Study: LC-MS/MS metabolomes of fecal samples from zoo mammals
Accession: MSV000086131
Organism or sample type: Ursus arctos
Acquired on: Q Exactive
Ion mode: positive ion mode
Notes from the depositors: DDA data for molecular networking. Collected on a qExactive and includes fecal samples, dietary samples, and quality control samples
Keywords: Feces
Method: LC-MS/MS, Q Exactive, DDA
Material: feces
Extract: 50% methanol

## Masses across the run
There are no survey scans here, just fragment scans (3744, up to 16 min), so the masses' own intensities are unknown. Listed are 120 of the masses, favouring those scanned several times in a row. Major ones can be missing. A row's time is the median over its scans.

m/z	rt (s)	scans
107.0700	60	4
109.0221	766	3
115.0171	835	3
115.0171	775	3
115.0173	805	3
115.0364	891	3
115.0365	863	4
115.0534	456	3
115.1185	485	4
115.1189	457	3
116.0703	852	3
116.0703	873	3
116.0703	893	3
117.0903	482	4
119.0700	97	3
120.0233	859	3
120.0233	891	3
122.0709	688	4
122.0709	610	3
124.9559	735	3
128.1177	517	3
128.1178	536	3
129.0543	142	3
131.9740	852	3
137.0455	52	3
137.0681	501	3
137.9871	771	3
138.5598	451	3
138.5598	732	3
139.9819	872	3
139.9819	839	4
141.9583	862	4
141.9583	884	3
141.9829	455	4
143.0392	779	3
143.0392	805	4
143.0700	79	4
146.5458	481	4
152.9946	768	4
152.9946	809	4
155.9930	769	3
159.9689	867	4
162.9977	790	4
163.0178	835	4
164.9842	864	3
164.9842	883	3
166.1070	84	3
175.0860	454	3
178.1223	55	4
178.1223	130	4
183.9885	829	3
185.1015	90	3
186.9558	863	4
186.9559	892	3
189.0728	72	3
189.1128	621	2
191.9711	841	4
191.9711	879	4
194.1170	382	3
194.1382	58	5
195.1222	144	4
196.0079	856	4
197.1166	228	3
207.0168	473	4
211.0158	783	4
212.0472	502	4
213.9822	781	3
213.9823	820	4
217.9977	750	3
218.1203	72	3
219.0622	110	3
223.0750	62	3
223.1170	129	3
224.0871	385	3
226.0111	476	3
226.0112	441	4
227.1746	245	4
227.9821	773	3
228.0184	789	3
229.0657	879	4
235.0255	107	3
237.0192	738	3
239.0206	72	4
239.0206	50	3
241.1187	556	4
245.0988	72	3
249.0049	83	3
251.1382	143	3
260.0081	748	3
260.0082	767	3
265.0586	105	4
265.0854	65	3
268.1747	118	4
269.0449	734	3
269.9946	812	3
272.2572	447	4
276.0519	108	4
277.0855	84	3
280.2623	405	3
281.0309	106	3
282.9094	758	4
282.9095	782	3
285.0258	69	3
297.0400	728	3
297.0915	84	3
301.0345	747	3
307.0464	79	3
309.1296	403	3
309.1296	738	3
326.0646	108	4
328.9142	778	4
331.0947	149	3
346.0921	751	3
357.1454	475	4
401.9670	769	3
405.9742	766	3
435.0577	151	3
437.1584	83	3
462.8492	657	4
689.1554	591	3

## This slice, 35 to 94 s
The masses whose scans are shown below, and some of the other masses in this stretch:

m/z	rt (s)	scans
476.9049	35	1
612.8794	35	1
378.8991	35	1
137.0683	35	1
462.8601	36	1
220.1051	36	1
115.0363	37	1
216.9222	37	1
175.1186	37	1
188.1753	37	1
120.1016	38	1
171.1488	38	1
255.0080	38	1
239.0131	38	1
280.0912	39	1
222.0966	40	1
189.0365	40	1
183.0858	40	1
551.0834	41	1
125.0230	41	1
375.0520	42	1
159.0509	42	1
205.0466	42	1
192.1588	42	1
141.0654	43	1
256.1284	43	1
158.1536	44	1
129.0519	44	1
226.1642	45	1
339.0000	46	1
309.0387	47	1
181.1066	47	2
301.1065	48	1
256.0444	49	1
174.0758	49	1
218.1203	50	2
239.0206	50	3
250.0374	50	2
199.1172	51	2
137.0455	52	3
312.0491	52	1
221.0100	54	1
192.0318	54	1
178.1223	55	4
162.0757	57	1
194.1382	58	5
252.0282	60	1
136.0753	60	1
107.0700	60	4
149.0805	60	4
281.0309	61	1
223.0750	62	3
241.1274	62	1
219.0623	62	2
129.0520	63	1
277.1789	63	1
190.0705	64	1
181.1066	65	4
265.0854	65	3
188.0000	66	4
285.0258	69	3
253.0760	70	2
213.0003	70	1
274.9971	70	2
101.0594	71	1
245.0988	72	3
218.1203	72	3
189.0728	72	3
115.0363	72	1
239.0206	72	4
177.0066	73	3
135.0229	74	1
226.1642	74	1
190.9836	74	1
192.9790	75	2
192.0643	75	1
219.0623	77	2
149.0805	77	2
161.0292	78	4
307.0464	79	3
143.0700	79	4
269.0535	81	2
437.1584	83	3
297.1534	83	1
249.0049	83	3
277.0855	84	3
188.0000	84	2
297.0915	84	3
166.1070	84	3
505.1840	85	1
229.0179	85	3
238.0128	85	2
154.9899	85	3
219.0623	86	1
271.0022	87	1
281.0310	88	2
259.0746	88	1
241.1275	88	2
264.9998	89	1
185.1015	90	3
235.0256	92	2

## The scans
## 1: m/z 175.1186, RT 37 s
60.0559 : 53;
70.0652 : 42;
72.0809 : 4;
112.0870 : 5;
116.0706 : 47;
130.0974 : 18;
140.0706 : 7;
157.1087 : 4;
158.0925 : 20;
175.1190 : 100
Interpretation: Assigned ions: 116.0706 C5H10NO2+, 70.0652 C4H8N+. Level 2: Arginine | C6H14N4O2 | [M+H]+ | C(=O)(O)C(N)CCCNC(=N)N

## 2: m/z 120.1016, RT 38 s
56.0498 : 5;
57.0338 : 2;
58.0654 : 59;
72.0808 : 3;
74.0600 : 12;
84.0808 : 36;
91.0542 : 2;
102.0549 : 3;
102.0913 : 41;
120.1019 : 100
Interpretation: Ion C5H14NO2+, likely [M+H]+ of C5H13NO2; structure open.
Candidates for C5H13NO2 [M+H]+, with the chance of each: 0.16 3-(ethylamino)propane-1,2-diol, CCNCC(O)CO | 0.84 none of these

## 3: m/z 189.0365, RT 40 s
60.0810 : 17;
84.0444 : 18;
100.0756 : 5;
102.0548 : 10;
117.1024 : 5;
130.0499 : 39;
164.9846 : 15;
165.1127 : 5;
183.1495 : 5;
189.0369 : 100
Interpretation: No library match. Formula: undetermined. By mass alone: 84.0444 C4H6NO+.

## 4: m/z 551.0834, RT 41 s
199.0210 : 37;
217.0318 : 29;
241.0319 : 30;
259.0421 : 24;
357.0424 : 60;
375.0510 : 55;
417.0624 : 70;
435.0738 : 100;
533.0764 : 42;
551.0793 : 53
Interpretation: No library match. Formula: undetermined.

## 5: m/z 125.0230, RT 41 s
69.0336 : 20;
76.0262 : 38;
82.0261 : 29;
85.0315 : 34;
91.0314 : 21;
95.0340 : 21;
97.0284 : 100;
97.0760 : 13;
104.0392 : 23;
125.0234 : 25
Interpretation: Assigned product ions: 97.0284 C5H5O2+, 69.0336 C4H5O+. Best ion formula, uncertain: C6H5O3+.

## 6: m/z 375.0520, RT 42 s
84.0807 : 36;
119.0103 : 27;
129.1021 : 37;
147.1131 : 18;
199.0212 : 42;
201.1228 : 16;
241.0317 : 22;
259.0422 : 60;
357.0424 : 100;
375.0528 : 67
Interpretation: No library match. Formula: undetermined. Losses from the precursor: H2O to 357.0424, C6H8O6 to 199.0212. By mass alone: 147.1131 C6H15N2O2+, 129.1021 C6H13N2O+, 84.0807 C5H10N+.

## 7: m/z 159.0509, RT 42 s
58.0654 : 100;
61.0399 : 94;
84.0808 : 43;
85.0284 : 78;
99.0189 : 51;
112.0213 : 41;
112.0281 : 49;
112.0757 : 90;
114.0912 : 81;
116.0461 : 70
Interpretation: Best ion formula, uncertain: C4H7N4O3+.

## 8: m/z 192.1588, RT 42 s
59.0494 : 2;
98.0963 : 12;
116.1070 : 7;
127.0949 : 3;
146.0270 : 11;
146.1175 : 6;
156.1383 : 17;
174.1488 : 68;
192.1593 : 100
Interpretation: Losses: H2O (water) to 174.1488, H4O2 (two waters) to 156.1383. [M+H]+ of Triisopropanolamine (C9H21NO3); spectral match. CC(O)CN(CC(C)O)CC(C)O

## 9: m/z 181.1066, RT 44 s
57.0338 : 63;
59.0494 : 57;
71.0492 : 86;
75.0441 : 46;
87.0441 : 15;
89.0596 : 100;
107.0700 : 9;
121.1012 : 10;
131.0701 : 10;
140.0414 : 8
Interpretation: Ion C7H17O5+, likely [M+H]+ of C7H16O5; structure open.
Candidates for C7H16O5 [M+H]+, with the chance of each: 0.11 3-(2-hydroxy-3-methoxypropoxy)propane-1,2-diol, COCC(O)COCC(O)CO | 0.08 3-[(2S)-3-hydroxy-2-methoxypropoxy]propane-1,2-diol, COC(CO)COCC(O)CO | 0.03 COCC(CO)OC(CO)CO (in silico) | 0.78 none of these

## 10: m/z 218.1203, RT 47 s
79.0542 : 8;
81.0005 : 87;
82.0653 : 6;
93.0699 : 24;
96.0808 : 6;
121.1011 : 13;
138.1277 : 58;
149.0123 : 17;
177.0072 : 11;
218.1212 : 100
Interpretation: Ion C10H20NO2S+, likely [M+H]+ of C10H19NO2S; structure open. Class: Sulfonyls.
Candidates for C10H19NO2S [M+H]+, with the chance of each: 0.46 9-methylsulfonylnonanenitrile, CS(=O)(=O)CCCCCCCCC#N | 0.54 none of these

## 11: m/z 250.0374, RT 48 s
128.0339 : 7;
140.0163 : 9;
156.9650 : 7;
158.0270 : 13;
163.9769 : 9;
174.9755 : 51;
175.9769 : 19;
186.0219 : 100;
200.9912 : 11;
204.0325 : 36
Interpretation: Best ion formula, uncertain: C8H12NO6S+. This scan alone may not settle the call.
Candidates for C8H11NO6S [M+H]+, with the chance of each: 0.24 2-(2-carboxyethyl)-1,3-thiazolidine-2,4-dicarboxylic acid, O=C(O)CCC1(C(=O)O)NC(C(=O)O)CS1 | 0.76 none of these

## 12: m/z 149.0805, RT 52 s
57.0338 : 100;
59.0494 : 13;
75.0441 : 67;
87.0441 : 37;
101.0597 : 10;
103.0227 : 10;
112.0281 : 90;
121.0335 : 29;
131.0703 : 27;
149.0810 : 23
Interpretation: Ion formula C6H13O4+; adduct and structure open.

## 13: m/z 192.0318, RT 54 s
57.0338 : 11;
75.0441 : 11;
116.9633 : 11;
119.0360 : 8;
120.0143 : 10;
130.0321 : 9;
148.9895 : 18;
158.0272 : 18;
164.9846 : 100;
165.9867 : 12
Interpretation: Best ion formula, uncertain: C6H10NO4S+. Some main peaks are unassigned, so the spectrum may be mixed.

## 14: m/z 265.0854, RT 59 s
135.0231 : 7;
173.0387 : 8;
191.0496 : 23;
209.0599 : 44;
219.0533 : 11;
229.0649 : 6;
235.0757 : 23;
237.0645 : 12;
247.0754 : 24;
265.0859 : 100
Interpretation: Formula only (level 4): ion C17H13O3+; adduct uncertain.

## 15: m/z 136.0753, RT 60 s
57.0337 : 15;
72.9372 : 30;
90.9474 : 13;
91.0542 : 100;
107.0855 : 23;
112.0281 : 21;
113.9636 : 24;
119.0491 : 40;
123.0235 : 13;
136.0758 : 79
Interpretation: Ion formula C8H10NO+; adduct and structure open.

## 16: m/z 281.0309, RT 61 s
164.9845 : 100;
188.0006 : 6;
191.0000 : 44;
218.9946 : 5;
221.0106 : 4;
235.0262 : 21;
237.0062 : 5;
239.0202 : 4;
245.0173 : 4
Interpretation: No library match. Ranked ion formulas (unconfirmed): C12H10ClN2O4+, score 0.63. If right, neutral C12H9ClN2O4, [M+H]+. If C12H10ClN2O4+: assigned product ions: 237.0062 C10H6ClN2O3+, 235.0262 C11H8ClN2O2+, 191.0000 C9H4ClN2O+. Losses from the precursor: CH2O2 to 235.0262.

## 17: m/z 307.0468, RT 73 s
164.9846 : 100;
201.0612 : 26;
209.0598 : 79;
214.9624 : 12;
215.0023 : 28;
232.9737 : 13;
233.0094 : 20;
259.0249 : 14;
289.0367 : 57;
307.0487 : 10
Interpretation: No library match. Ranked ion formulas (unconfirmed): C13H12N2O5P+, score 0.83. If right, neutral C13H11N2O5P, [M+H]+. Losses from the precursor: H2O to 289.0367.

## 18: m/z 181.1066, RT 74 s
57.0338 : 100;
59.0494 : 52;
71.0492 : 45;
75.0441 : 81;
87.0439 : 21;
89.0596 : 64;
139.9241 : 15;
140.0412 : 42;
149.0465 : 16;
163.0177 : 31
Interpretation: Fragments: 75.0441 C3H7O2+, 57.0338 C3H5O+. Ion C7H17O5+, likely [M+H]+ of C7H16O5; structure open. Class: Glycerolipids.
Candidates for C7H16O5 [M+H]+, with the chance of each: 0.16 3-(2-hydroxy-3-methoxypropoxy)propane-1,2-diol, COCC(O)COCC(O)CO | 0.12 3-[(2S)-3-hydroxy-2-methoxypropoxy]propane-1,2-diol, COC(CO)COCC(O)CO | 0.05 COCC(CO)OC(CO)CO (in silico) | 0.04 2-(2-hydroxy-3-methoxypropoxy)propane-1,3-diol, COCC(O)COC(CO)CO | 0.63 none of these

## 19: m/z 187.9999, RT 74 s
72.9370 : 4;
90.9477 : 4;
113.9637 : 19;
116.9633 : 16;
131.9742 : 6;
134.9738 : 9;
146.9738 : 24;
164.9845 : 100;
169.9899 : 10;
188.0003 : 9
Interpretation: Likely inorganic or metal-containing ion.

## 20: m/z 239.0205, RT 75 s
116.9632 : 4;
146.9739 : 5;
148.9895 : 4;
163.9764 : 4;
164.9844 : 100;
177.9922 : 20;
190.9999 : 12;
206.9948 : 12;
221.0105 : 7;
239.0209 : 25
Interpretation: Reads as iron adduct ion (FeC6H15O6+).

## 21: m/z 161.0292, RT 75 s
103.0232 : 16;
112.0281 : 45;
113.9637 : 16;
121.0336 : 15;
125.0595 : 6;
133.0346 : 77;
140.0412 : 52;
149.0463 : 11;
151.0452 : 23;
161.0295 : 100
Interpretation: Reads as magnesium adduct ion (MgC5H8NO2Na+).

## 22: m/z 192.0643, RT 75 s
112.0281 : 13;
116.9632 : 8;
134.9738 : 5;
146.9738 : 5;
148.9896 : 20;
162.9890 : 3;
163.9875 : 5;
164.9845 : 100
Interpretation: Best ion formula, uncertain: C10H10NO3+. May be an in-source fragment. Some main peaks are unassigned, so the spectrum may be mixed.

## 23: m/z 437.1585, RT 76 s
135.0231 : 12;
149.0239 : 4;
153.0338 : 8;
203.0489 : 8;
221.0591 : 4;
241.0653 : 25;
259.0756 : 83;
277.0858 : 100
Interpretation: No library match. Ranked ion formulas (unconfirmed): C25H25O7+, score 0.73; C26H21N4O3+, score 0.10. If right, neutral C25H24O7, [M+H]+. If C25H25O7+: fragment formulas: 277.0858 C18H13O3+, 259.0756 C18H11O2+, 221.0591 C15H9O2+.

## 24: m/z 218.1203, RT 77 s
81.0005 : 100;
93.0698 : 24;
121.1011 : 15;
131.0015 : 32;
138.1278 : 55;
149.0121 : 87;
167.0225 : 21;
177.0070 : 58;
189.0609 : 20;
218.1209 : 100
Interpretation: Best ion formula, uncertain: C10H20NO2S+.

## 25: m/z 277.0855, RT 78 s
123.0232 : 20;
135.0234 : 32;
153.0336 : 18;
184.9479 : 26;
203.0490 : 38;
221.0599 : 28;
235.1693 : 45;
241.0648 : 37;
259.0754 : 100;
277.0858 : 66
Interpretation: Best ion formula, uncertain: C18H13O3+. The call may need more than this one scan.
Candidates for C18H14O4 [M+H-H2O]+, with the chance of each: 0.18 5-ethoxycarbonylphenanthrene-4-carboxylic acid, CCOC(=O)c1cccc2ccc3cccc(C(=O)O)c3c12 | 0.82 none of these

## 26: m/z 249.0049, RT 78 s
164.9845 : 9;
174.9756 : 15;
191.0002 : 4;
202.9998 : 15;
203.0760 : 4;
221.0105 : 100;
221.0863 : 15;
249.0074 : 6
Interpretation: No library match. Ranked ion formulas (unconfirmed): C11H6ClN2O3+, score 0.35; C8H9O7S+, score 0.12. Losses from the precursor: CO to 221.0105, CH2O2 to 202.9998.

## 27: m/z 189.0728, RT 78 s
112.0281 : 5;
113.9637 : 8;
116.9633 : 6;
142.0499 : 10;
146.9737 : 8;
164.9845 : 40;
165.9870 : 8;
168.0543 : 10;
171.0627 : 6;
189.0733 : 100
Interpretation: Ion formula C6H14NaO5+; adduct and structure open. This ion alone may not settle the call.

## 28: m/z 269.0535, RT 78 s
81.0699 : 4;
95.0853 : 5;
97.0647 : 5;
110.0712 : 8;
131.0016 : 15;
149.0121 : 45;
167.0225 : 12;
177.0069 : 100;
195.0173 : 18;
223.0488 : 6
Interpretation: Likely metal adduct ion.

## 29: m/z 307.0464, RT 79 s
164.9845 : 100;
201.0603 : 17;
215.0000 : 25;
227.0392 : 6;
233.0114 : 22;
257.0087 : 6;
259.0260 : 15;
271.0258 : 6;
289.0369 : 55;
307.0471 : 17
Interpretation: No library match. Ranked ion formulas (unconfirmed): C13H12N2O5P+, score 0.85; C14H12ClN2O4+, score 0.13. If right, neutral C13H11N2O5P, [M+H]+. Losses from the precursor: H2O to 289.0369.

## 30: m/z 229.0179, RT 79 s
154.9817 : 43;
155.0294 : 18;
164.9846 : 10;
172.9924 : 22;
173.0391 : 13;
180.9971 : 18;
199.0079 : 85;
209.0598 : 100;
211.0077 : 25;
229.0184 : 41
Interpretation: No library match. Formula: undetermined. Losses from the precursor: H2O to 211.0077, CH2O to 199.0079.

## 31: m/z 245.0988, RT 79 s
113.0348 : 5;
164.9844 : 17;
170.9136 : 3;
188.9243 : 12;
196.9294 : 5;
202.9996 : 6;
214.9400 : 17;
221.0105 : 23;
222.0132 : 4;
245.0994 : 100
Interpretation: Best ion formula, uncertain: C9H18NaO6+. This ion alone may not settle the call.

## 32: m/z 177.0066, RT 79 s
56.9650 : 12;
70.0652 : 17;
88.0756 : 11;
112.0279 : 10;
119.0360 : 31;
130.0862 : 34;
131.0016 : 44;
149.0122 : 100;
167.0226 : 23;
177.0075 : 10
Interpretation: Likely metal adduct ion.

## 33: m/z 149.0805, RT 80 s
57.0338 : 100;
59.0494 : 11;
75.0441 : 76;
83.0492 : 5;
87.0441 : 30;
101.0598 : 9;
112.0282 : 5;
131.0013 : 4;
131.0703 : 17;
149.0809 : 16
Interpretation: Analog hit: Ethylene glycol diglycidyl ether | C(COCC1CO1)OCC1CO1 | [M+H]+ | delta -26.0157 | -C2H2. Likely C6H12O4, observed as [M+H]+. Reads as C2H2 fewer. The link is tentative.

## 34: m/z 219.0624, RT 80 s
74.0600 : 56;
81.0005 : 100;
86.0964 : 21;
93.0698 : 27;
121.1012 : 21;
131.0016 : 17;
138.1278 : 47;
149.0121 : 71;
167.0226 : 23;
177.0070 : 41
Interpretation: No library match. Formula: undetermined. By mass alone: 93.0698 C7H9+, 86.0964 C5H12N+, 74.0600 C3H8NO+.

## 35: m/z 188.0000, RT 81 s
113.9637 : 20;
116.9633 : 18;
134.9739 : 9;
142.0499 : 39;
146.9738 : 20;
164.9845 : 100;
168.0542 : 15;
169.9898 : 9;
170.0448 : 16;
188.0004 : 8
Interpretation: Likely inorganic or metal-containing ion.

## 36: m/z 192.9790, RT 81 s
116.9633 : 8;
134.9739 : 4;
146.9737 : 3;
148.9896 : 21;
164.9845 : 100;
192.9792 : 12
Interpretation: Likely inorganic or metal-containing ion.

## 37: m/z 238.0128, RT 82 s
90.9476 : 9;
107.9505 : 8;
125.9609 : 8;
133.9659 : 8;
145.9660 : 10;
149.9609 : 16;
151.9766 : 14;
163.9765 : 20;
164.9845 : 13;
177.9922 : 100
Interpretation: Likely inorganic or metal-containing ion.

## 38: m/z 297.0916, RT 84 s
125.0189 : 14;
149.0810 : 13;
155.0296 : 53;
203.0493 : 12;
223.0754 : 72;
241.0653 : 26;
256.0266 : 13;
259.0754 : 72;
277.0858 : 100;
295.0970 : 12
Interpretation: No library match. Formula: undetermined. Losses from the precursor: HF to 277.0858.

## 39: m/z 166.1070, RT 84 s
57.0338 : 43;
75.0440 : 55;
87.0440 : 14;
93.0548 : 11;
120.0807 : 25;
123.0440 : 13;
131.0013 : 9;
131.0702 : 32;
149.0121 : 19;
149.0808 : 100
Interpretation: Ion formula C6H16NO4+; adduct and structure open.

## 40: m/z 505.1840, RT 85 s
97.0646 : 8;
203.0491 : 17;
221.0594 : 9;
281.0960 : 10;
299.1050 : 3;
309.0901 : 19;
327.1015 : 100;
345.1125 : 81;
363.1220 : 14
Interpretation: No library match. Ranked ion formulas (unconfirmed): C29H29O8+, score 0.81. If right, neutral C29H28O8, [M+H]+. By mass alone: 97.0646 C6H9O+.

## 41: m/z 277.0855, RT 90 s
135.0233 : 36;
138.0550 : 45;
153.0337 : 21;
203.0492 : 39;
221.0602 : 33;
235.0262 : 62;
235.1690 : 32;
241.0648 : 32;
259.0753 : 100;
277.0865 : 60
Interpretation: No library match. Formula: undetermined. Losses from the precursor: H2O to 259.0753, 2 H2O to 241.0648. By mass alone: 138.0550 C7H8NO2+.

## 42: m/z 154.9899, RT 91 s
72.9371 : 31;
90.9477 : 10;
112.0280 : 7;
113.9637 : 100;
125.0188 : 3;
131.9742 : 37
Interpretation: Likely inorganic or metal-containing ion.

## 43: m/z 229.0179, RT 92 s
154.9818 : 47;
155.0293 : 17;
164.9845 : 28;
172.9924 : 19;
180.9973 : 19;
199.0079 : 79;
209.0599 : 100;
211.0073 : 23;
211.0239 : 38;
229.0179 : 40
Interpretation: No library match. Formula: undetermined. Losses from the precursor: H2O to 211.0073, CH2O to 199.0079.

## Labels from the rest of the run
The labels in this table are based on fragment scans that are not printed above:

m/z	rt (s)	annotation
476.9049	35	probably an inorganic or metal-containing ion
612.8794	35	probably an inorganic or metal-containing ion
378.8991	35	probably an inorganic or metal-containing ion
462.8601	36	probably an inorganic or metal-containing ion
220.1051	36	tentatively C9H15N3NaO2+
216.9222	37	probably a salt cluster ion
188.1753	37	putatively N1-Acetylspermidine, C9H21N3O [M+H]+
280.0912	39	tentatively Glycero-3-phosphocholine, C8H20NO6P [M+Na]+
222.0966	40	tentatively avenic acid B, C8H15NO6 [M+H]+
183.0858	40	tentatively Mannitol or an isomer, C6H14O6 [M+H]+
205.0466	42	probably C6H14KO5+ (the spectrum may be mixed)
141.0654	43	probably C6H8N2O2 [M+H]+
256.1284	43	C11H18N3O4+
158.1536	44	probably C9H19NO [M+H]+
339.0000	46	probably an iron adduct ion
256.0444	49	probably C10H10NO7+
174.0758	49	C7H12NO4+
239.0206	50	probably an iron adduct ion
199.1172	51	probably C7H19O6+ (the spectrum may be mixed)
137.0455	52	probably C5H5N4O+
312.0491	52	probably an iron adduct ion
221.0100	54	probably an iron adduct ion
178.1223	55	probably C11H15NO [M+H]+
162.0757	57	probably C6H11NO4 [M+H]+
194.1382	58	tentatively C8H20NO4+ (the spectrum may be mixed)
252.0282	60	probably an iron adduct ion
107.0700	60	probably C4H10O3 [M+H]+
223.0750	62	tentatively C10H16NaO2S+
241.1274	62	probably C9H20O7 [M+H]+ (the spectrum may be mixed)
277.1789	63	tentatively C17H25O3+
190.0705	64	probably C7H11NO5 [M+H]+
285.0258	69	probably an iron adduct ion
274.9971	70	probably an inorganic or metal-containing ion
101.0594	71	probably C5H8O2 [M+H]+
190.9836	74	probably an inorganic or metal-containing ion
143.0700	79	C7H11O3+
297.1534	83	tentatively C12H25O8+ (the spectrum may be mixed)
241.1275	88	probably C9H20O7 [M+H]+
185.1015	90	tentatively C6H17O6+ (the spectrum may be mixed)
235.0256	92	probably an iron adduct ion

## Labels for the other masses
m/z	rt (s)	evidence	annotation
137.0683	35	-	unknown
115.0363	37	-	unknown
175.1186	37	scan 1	putatively Arginine, C6H14N4O2 [M+H]+
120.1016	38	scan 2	probably C5H13NO2 [M+H]+
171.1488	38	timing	probably [M+H-NH3]+ of the molecule that gives 188.1753 (putatively N1-Acetylspermidine)
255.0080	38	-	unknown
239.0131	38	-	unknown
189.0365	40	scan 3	unknown
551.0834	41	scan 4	unknown
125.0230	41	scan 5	tentatively C6H5O3+
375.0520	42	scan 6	unknown
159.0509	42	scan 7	tentatively C4H7N4O3+
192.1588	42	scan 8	putatively Triisopropanolamine, C9H21NO3 [M+H]+, usually a lab contaminant
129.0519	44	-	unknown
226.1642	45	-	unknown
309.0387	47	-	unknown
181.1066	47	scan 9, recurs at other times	probably C7H16O5 [M+H]+ (perhaps background, or a peak's tail)
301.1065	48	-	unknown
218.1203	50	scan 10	probably C10H19NO2S [M+H]+
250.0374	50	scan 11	tentatively C8H12NO6S+
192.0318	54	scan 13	tentatively C6H10NO4S+ (the spectrum may be mixed)
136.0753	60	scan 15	C8H10NO+
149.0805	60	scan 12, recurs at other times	C6H13O4+ (perhaps background, or a peak's tail)
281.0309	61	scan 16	unknown
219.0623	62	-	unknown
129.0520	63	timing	probably [M+Na]+ of the molecule that gives 107.0700 (C4H10O3)
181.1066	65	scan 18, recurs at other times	probably C7H16O5 [M+H]+ (perhaps background, or a peak's tail)
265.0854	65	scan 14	C17H13O3+
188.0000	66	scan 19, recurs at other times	probably an inorganic or metal-containing ion (perhaps background, or a peak's tail)
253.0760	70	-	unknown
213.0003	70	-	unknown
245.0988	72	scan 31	tentatively C9H18NaO6+
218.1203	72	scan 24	tentatively C10H20NO2S+
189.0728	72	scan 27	probably C6H14NaO5+
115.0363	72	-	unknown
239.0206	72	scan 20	probably an iron adduct ion
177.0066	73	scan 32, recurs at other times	probably a metal adduct ion (perhaps background, or a peak's tail)
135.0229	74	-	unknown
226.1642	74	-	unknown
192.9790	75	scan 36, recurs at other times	probably an inorganic or metal-containing ion (perhaps background, or a peak's tail)
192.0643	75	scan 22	tentatively C10H10NO3+ (the spectrum may be mixed)
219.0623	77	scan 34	unknown
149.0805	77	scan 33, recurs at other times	probably C6H12O4 [M+H]+ (perhaps background, or a peak's tail)
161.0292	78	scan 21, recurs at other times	probably a magnesium adduct ion (perhaps background, or a peak's tail)
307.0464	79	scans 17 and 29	unknown
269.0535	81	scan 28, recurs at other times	probably a metal adduct ion (perhaps background, or a peak's tail)
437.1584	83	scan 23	unknown
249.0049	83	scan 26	unknown
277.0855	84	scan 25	tentatively C18H13O3+
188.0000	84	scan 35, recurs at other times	probably an inorganic or metal-containing ion (perhaps background, or a peak's tail)
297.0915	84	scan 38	unknown
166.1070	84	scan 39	C6H16NO4+
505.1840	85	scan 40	unknown
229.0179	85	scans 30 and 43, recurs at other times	unknown (perhaps background, or a peak's tail)
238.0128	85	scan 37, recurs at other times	probably an inorganic or metal-containing ion (perhaps background, or a peak's tail)
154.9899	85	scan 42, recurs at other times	probably an inorganic or metal-containing ion (perhaps background, or a peak's tail)
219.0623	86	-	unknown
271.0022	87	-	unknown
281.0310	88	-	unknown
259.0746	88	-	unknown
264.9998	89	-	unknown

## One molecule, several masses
- At 37 s, 2 masses probably come from one molecule, putatively N1-Acetylspermidine (C9H21N3O): 188.1753 [M+H]+ and 171.1488 [M+H-NH3]+.
- At 60 s, 2 masses probably come from one molecule, C4H10O3: 107.0700 [M+H]+ and 129.0520 [M+Na]+.